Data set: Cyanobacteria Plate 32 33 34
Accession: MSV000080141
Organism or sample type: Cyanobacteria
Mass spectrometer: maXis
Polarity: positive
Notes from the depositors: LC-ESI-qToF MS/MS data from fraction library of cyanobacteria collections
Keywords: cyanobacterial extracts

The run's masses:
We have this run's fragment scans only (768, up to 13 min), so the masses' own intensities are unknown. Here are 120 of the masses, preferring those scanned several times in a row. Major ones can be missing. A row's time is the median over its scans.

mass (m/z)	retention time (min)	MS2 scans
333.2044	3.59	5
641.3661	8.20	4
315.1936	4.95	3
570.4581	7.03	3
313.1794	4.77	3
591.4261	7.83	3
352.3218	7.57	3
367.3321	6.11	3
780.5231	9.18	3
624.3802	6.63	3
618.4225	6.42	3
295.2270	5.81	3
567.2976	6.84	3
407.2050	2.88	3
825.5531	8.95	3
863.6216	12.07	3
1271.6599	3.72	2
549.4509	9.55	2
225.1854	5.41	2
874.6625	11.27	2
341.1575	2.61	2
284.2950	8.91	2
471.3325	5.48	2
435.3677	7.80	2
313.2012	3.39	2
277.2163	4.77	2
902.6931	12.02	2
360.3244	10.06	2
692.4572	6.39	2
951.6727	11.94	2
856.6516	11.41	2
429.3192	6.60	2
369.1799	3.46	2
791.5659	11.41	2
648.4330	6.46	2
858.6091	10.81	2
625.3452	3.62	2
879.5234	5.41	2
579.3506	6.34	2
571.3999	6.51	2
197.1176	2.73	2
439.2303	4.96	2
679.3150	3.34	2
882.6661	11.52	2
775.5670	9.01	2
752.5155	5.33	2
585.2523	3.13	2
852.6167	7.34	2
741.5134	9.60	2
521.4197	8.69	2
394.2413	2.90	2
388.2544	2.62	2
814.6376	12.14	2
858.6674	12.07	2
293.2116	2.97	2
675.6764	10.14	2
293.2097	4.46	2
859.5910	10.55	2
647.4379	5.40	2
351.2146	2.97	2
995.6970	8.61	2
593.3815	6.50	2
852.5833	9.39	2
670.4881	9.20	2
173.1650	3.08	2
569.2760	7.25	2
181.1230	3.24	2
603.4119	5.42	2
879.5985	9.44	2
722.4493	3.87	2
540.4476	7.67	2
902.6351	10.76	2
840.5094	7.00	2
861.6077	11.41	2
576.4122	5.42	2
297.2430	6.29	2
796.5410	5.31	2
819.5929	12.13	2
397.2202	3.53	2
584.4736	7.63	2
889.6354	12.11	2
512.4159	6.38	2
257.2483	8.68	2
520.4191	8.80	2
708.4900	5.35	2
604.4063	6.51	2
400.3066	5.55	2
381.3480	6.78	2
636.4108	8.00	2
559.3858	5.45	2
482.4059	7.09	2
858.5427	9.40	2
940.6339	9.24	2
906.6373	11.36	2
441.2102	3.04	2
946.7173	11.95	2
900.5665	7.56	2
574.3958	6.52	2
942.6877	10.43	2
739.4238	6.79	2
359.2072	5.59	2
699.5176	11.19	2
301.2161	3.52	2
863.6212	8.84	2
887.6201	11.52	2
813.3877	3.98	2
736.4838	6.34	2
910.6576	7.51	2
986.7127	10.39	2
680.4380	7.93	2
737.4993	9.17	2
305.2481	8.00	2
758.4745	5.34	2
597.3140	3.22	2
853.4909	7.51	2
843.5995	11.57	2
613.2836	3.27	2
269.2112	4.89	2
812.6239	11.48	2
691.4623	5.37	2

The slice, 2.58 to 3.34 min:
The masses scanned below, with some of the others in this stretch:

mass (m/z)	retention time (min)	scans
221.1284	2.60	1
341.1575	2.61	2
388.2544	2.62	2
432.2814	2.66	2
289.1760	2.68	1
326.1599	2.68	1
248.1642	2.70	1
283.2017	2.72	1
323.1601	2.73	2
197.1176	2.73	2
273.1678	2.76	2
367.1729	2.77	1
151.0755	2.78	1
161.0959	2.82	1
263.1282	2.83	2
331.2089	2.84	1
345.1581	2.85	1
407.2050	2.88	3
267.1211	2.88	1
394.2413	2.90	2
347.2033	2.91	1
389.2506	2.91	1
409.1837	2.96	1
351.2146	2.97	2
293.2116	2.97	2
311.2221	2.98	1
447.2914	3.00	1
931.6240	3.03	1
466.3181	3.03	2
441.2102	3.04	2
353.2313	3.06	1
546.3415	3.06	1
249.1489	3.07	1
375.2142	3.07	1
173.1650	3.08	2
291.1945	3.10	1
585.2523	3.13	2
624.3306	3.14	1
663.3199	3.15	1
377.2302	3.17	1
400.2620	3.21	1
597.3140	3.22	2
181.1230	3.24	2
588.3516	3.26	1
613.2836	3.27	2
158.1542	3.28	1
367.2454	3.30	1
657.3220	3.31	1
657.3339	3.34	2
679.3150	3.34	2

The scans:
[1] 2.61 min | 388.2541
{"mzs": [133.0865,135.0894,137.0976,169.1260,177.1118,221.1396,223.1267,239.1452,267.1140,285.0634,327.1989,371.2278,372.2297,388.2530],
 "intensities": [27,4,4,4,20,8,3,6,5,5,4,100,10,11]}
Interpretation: [M+NH4]+ of C16H34O9, probably Octaethylene glycol, OCCOCCOCCOCCOCCOCCOCCOCCO. Confidence 0.86. Likely class: Organooxygen compounds.
Peak formulas, by exact mass:
  388.2530 precursor
  371.2278 C16H35O9+ (NH3 lost)
  327.1989 C14H31O8+ from *OCCOCCOCCOCCOCCOCCOCCO
  177.1118 C8H17O4+ from *CCOCCOCCOCCO
  133.0865 C6H13O3+ from *CCOCCOCCO
Ranked candidates for C16H34O9 [M+NH4]+:
  Octaethylene glycol, OCCOCCOCCOCCOCCOCCOCCOCCO 0.86
  something else 0.14

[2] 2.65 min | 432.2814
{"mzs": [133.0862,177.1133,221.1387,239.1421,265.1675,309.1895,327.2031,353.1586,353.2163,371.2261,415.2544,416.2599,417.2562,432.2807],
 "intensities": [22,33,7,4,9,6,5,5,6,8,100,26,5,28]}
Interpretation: Tentative composition C18H42NO10+. This ion alone may not settle the call. Confidence 0.84.
Peak formulas, by exact mass:
  432.2807 precursor
  415.2544 C18H39O10+ (NH3 lost)
  371.2261 C16H35O9+ (C2H7NO lost)
  353.2163 C16H33O8+
  221.1387 C10H21O5+
  133.0862 C6H13O3+

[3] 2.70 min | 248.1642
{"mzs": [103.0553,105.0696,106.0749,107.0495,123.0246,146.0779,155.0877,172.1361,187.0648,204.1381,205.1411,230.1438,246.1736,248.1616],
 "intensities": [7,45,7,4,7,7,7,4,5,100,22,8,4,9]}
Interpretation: Likely formula C15H21NO2 ([M+H]+, ion C15H22NO2+). Confidence 0.94.
Peak formulas, by exact mass:
  248.1616 precursor
  204.1381 C13H18NO+ (C2H4O lost)
  105.0696 C8H9+

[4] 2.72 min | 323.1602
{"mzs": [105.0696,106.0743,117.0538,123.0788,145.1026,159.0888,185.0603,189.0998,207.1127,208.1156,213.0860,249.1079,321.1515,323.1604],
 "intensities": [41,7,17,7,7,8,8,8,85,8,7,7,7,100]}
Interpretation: Tentative composition C16H23N2O5+. Confidence 0.60.
Peak formulas, by exact mass:
  323.1604 precursor
  213.0860 C9H13N2O4+
  207.1127 C11H15N2O2+
  117.0538 C5H9O3+
  105.0696 C8H9+
Ranked candidates for C16H22N2O5 [M+H]+:
  CCCCCC#Cc1cn(C2CC(O)C(CO)O2)c(=O)[nH]c1=O 0.14
  CCCCCc1cc2cn(C3CC(O)C(CO)O3)c(=O)nc2o1 0.06
  CCCCC#CCc1cn(C2CC(O)C(CO)O2)c(=O)[nH]c1=O 0.05
  CCCCCC#Cc1cn(C2OC(CO)CC2O)c(=O)[nH]c1=O 0.04
  something else 0.71

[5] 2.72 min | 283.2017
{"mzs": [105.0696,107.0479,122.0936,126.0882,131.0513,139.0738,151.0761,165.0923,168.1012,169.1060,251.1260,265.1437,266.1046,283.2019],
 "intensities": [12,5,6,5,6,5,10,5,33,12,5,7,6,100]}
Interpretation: Tentative composition C15H27N2O3+.

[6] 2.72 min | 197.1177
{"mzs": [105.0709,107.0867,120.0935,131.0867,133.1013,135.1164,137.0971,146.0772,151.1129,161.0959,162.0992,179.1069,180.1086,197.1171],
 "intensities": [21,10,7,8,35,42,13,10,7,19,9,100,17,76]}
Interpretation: Composition C11H17O3+; not identified further. Confidence 1.00. Likely class: Benzofurans.
Peak formulas, by exact mass:
  197.1171 precursor
  179.1069 C11H15O2+ (H2O lost)
  161.0959 C11H13O+ (2 H2O lost)
  137.0971 C9H13O+ (C2H4O2 lost)
  135.1164 C10H15+ (CH2O3 lost)
  133.1013 C10H13+ (CH2O2 + H2O lost)

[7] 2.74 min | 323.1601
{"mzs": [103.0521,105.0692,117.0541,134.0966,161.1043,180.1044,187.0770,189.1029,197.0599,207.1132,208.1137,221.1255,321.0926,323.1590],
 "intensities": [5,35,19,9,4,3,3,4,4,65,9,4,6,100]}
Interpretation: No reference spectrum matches. Tentative formulas, best first: C16H23N2O5+ 0.34. Small ions: 134.0966 C9H12N+, 117.0541 C5H9O3+, 105.0692 C8H9+.

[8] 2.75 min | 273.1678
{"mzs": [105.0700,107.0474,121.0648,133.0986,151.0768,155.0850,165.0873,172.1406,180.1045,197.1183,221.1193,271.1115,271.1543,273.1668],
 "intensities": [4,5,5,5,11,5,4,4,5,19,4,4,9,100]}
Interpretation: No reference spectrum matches. No formula scored well. Small ions: 155.0850 C12H11+, 105.0700 C8H9+.

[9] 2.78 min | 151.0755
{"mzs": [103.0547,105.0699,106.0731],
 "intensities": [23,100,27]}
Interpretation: Likely formula C9H10O2 ([M+H]+, ion C9H11O2+). Confidence 0.96.
Peak formulas, by exact mass:
  105.0699 C8H9+ (CH2O2 lost)
  103.0547 C8H7+ (CH4O2 lost)
Ranked candidates for C9H10O2 [M+H]+:
  Phenethyl formate, O=COCCc1ccccc1 0.14
  1-Phenylethyl formate, CC(OC=O)c1ccccc1 0.04
  something else 0.82

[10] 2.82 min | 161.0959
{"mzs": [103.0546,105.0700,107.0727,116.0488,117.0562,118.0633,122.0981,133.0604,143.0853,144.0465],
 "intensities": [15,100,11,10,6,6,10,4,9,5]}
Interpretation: Likely formula C11H12O ([M+H]+, ion C11H13O+). Confidence 0.89.
Peak formulas, by exact mass:
  143.0853 C11H11+ (H2O lost)
  105.0700 C8H9+ (C3H4O lost)
  103.0546 C8H7+ (C3H6O lost)

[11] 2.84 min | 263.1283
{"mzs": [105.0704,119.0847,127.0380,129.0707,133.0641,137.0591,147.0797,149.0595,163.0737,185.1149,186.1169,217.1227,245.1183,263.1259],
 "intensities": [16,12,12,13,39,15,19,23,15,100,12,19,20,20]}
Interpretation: Likely formula C15H18O4 ([M+H]+, ion C15H19O4+). Confidence 0.80.
Peak formulas, by exact mass:
  263.1259 precursor
  245.1183 C15H17O3+ (H2O lost)
  217.1227 C14H17O2+ (CH2O2 lost)
  149.0595 C9H9O2+
  147.0797 C10H11O+
  137.0591 C8H9O2+
  133.0641 C9H9O+
  129.0707 C10H9+
  127.0380 C6H7O3+
  119.0847 C9H11+
  105.0704 C8H9+

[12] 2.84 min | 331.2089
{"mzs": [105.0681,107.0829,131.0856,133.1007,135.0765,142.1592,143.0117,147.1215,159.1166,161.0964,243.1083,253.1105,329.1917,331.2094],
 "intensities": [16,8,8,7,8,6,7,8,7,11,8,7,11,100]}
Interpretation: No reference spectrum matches. No formula scored well. Small ions: 159.1166 C12H15+, 142.1592 C9H20N+, 133.1007 C10H13+, 131.0856 C10H11+.

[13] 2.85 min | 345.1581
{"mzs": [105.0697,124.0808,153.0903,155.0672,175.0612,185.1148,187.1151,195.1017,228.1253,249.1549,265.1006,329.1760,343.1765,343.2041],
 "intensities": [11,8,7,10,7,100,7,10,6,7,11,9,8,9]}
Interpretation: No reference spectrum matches. No formula scored well. Small ions: 105.0697 C8H9+.

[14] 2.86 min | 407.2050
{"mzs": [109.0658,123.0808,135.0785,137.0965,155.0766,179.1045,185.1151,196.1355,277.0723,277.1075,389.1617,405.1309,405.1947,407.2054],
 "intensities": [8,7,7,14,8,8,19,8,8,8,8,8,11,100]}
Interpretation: Tentative composition C20H32NaO7+. Confidence 0.63.
Peak formulas, by exact mass:
  407.2054 precursor
  185.1151 C8H18NaO3+
  179.1045 C9H16NaO2+
  137.0965 C9H13O+
  135.0785 C7H12NaO+
  123.0808 C8H11O+
  109.0658 C7H9O+

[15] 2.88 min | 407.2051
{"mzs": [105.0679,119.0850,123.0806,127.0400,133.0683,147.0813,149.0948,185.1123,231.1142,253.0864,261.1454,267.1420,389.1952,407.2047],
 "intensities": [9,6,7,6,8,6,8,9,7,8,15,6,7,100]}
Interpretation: Tentative composition C20H32NaO7+. This ion alone may not settle the call.

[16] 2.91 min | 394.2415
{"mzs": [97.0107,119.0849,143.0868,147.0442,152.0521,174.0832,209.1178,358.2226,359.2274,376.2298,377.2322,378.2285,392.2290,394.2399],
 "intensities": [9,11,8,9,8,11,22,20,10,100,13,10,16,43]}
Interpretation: Tentative composition C22H36NO3S+. Confidence 0.84.
Peak formulas, by exact mass:
  394.2399 precursor
  376.2298 C22H34NO2S+ (H2O lost)
  209.1178 C12H17O3+
  152.0521 C8H10NS+
  147.0442 C9H7O2+
  119.0849 C9H11+
  97.0107 C5H5S+

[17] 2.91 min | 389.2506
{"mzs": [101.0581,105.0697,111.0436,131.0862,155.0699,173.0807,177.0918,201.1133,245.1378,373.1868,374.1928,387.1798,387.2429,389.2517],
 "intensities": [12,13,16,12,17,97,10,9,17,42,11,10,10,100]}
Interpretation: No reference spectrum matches. No formula scored well. Small ions: 131.0862 C10H11+, 105.0697 C8H9+.

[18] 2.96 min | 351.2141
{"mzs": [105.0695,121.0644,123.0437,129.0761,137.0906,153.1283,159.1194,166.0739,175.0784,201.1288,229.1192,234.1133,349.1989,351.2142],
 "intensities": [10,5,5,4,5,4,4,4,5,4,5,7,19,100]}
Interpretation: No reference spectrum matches. No formula scored well. Small ions: 153.1283 C10H17O+, 105.0695 C8H9+.

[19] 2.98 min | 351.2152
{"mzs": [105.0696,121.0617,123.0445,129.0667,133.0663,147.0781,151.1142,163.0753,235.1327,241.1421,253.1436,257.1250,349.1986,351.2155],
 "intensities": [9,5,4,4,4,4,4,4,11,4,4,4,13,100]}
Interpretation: Tentative composition C20H31O5+.

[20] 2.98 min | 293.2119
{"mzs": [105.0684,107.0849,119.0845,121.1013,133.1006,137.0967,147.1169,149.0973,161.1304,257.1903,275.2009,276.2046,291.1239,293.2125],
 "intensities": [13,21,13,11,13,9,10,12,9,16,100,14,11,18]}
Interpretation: Composition C18H29O3+; not identified further. Confidence 1.00.
Peak formulas, by exact mass:
  293.2125 precursor
  275.2009 C18H27O2+ (H2O lost)
  257.1903 C18H25O+ (2 H2O lost)
  147.1169 C11H15+
  137.0967 C9H13O+
  133.1006 C10H13+
  121.1013 C9H13+
  119.0845 C9H11+
  107.0849 C8H11+

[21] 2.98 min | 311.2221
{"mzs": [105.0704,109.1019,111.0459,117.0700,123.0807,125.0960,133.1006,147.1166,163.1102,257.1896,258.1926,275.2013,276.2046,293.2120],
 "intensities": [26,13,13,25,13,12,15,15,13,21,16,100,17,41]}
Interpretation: Composition C18H31O4+; not identified further. Confidence 0.99.
Peak formulas, by exact mass:
  293.2120 C18H29O3+ (H2O lost)
  275.2013 C18H27O2+ (2 H2O lost)
  257.1896 C18H25O+ (3 H2O lost)
  147.1166 C11H15+
  133.1006 C10H13+
  125.0960 C8H13O+
  123.0807 C8H11O+
  117.0700 C9H9+
  109.1019 C8H13+
  105.0704 C8H9+

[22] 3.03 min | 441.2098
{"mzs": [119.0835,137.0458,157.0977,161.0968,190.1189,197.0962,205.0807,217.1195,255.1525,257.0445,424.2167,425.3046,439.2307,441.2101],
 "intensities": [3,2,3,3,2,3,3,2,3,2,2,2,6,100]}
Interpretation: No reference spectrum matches. No formula scored well.

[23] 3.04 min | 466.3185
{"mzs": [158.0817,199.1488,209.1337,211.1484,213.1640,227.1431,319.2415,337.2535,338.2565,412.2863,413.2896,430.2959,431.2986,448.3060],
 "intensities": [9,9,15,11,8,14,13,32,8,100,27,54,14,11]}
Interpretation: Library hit: glycocholic acid; C26H43NO6; [M+H]+; CC(CCC(=O)NCC(=O)O)C1CCC2C3C(O)CC4CC(O)CCC4(C)C3CC(O)C12C.
Peak formulas, by exact mass:
  448.3060 C26H42NO5+ (H2O lost)
  430.2959 C26H40NO4+ (2 H2O lost)
  412.2863 C26H38NO3+ (3 H2O lost)
  337.2535 C24H33O+
  319.2415 C24H31+
  227.1431 C16H19O+
  213.1640 C16H21+
  211.1484 C16H19+
  209.1337 C16H17+
  199.1488 C15H19+
  158.0817 C7H12NO3+ from *C(C)CCC(=O)NCC(=O)O

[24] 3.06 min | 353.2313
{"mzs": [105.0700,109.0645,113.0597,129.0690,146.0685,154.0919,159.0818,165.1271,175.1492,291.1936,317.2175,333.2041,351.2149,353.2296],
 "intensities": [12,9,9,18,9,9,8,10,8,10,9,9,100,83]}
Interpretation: Tentative composition C20H33O5+.

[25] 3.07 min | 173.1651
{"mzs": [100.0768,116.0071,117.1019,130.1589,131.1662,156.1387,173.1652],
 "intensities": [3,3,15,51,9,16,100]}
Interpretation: Composition C9H21N2O+; not identified further. Confidence 1.00.
Peak formulas, by exact mass:
  173.1652 precursor
  156.1387 C9H18NO+ (NH3 lost)
  130.1589 C8H20N+ (HNCO lost)
  117.1019 C5H13N2O+ (C4H8 lost)

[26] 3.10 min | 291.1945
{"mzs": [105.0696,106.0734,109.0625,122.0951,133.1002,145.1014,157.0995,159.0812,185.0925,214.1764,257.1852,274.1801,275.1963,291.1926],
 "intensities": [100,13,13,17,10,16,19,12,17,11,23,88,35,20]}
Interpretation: Composition C18H27O3+; not identified further. This scan alone may not settle the call. Much of the strong signal is not assigned to this ion.

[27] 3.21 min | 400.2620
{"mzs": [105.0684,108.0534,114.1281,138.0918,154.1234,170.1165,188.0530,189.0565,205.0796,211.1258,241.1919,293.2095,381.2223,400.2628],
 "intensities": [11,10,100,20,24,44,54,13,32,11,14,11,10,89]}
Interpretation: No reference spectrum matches. No formula scored well. Small ions: 154.1234 C9H16NO+, 138.0918 C8H12NO+, 114.1281 C7H16N+.

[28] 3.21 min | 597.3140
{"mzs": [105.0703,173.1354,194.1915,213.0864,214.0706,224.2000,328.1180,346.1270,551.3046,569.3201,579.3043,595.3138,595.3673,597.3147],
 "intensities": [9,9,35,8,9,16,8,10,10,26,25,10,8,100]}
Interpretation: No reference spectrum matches. Tentative formulas, best first: C28H45N4O10+ 0.28. Neutral losses: H2O to 579.3043, CO to 569.3201. Small ions: 105.0703 C8H9+.

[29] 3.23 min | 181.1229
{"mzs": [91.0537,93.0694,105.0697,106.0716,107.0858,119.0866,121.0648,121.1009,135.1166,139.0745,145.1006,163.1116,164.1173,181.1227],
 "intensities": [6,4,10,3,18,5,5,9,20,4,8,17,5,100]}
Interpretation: [M+H]+ of C11H16O2, probably Dihydroactinidiolide, CC1(C)CCCC2(C)OC(=O)C=C12. Confidence 0.80.
Peak formulas, by exact mass:
  181.1227 precursor
  163.1116 C11H15O+ (H2O lost)
  145.1006 C11H13+ (2 H2O lost)
  139.0745 C8H11O2+ (C3H6 lost)
  135.1166 C10H15+ (CH2O2 lost)
  121.1009 C9H13+ (C2H4O2 lost)
  121.0648 C8H9O+ (C3H8O lost)
  107.0858 C8H11+ (C3H6O2 lost)
  105.0697 C8H9+ (C3H8O2 lost)
  93.0694 C7H9+ (C4H8O2 lost)
  91.0537 C7H7+ (C4H10O2 lost)
Ranked candidates for C11H16O2 [M+H]+:
  Dihydroactinidiolide, CC1(C)CCCC2(C)OC(=O)C=C12 0.80
  something else 0.20

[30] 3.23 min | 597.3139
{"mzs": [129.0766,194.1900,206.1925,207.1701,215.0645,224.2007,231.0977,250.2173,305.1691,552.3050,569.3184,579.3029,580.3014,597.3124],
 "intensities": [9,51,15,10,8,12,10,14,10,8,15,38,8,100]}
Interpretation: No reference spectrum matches. No formula scored well. Neutral losses: H2O to 579.3029, CO to 569.3184.

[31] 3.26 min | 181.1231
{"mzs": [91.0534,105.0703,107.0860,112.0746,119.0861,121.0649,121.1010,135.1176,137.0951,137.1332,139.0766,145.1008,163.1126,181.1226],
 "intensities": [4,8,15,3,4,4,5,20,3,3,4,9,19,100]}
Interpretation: [M+H]+ of C11H16O2, probably Dihydroactinidiolide, CC1(C)CCCC2(C)OC(=O)C=C12. Confidence 0.74.
Peak formulas, by exact mass:
  181.1226 precursor
  163.1126 C11H15O+ (H2O lost)
  145.1008 C11H13+ (2 H2O lost)
  137.1332 C10H17+ (CO2 lost)
  137.0951 C9H13O+ (C2H4O lost)
  135.1176 C10H15+ (CH2O2 lost)
  121.1010 C9H13+ (C2H4O2 lost)
  121.0649 C8H9O+ (C3H8O lost)
  119.0861 C9H11+ (C2H6O2 lost)
  107.0860 C8H11+ (C3H6O2 lost)
  105.0703 C8H9+ (C3H8O2 lost)
  91.0534 C7H7+ (C4H10O2 lost)
Ranked candidates for C11H16O2 [M+H]+:
  Dihydroactinidiolide, CC1(C)CCCC2(C)OC(=O)C=C12 0.74
  3,6,6-trimethyl-4,5,7,7a-tetrahydro-1-benzofuran-2-one, CC1=C2CCC(C)(C)CC2OC1=O 0.06
  3,4-dimethyl-1-oxaspiro[4.5]dec-3-en-2-one, CC1=C(C)C2(CCCCC2)OC1=O 0.05
  something else 0.15

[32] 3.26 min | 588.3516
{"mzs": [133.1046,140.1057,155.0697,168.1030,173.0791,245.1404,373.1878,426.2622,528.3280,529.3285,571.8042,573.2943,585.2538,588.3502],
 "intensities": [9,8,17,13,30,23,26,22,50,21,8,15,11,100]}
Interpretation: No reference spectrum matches. No formula scored well. Neutral losses: C2H4O2 to 528.3280.

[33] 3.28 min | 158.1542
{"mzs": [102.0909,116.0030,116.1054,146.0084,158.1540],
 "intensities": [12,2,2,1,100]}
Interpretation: Likely formula C9H19NO ([M+H]+, ion C9H20NO+). This scan alone may not settle the call. Confidence 0.82.
Peak formulas, by exact mass:
  158.1540 precursor
  102.0909 C5H12NO+ (C4H8 lost)

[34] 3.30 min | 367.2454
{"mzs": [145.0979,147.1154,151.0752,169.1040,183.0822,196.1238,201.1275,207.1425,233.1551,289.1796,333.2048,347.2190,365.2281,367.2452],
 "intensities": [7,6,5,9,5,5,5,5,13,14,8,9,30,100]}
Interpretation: Tentative composition C21H35O5+. This scan alone may not settle the call.

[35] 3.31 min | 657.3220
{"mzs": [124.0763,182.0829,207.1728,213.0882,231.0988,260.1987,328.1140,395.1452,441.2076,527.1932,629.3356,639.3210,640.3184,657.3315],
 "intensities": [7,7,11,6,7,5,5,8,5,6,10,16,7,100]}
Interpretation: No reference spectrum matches. No formula scored well. Small ions: 124.0763 C7H10NO+.

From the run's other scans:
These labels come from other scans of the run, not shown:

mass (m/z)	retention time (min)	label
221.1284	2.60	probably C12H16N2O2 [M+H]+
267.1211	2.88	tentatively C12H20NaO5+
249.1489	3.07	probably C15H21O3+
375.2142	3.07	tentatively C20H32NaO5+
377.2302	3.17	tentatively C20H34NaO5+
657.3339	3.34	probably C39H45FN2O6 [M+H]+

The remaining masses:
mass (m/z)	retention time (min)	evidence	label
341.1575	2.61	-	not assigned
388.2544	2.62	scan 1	likely Octaethylene glycol, C16H34O9 [M+NH4]+, usually a lab contaminant
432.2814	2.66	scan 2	tentatively C18H42NO10+
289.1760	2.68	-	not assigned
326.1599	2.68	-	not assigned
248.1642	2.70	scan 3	probably C15H21NO2 [M+H]+
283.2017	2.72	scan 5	tentatively C15H27N2O3+
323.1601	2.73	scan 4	tentatively C16H23N2O5+
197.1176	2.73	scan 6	C11H17O3+
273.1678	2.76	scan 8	not assigned
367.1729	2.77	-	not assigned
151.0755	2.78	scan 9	probably C9H10O2 [M+H]+
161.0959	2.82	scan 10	probably C11H12O [M+H]+
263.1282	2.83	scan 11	probably C15H18O4 [M+H]+
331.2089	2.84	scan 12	not assigned
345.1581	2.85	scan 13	not assigned
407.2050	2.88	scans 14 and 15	tentatively C20H32NaO7+
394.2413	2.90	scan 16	tentatively C22H36NO3S+
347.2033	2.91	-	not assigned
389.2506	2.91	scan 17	not assigned
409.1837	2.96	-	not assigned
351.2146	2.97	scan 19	tentatively C20H31O5+
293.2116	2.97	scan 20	C18H29O3+
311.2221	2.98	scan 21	C18H31O4+
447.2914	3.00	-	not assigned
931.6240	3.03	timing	probably [2M+H]+ of the molecule that gives 466.3181 (putatively glycocholic acid)
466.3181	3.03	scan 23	putatively glycocholic acid, C26H43NO6 [M+H]+
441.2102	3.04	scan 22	not assigned
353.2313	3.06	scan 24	tentatively C20H33O5+
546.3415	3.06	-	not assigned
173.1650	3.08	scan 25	C9H21N2O+
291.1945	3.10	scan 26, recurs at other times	probably C18H27O3+ (the spectrum may be mixed) (perhaps background, or a peak's tail)
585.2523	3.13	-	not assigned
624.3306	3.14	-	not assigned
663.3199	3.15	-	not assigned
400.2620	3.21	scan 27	not assigned
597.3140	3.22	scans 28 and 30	not assigned
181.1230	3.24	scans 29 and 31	likely Dihydroactinidiolide, C11H16O2 [M+H]+
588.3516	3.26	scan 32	not assigned
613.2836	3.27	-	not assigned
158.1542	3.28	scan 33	probably C9H19NO [M+H]+
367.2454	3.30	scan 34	tentatively C21H35O5+
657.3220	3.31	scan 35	not assigned
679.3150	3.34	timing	probably [M+Na]+ of the molecule that gives 657.3339 (C39H45FN2O6)

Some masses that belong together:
- At 3.03 min, 2 masses probably come from one molecule, putatively glycocholic acid (C26H43NO6): 466.3181 [M+H]+ and 931.6240 [2M+H]+.
- At 3.34 min, 2 masses probably come from one molecule, C39H45FN2O6: 657.3339 [M+H]+ and 679.3150 [M+Na]+.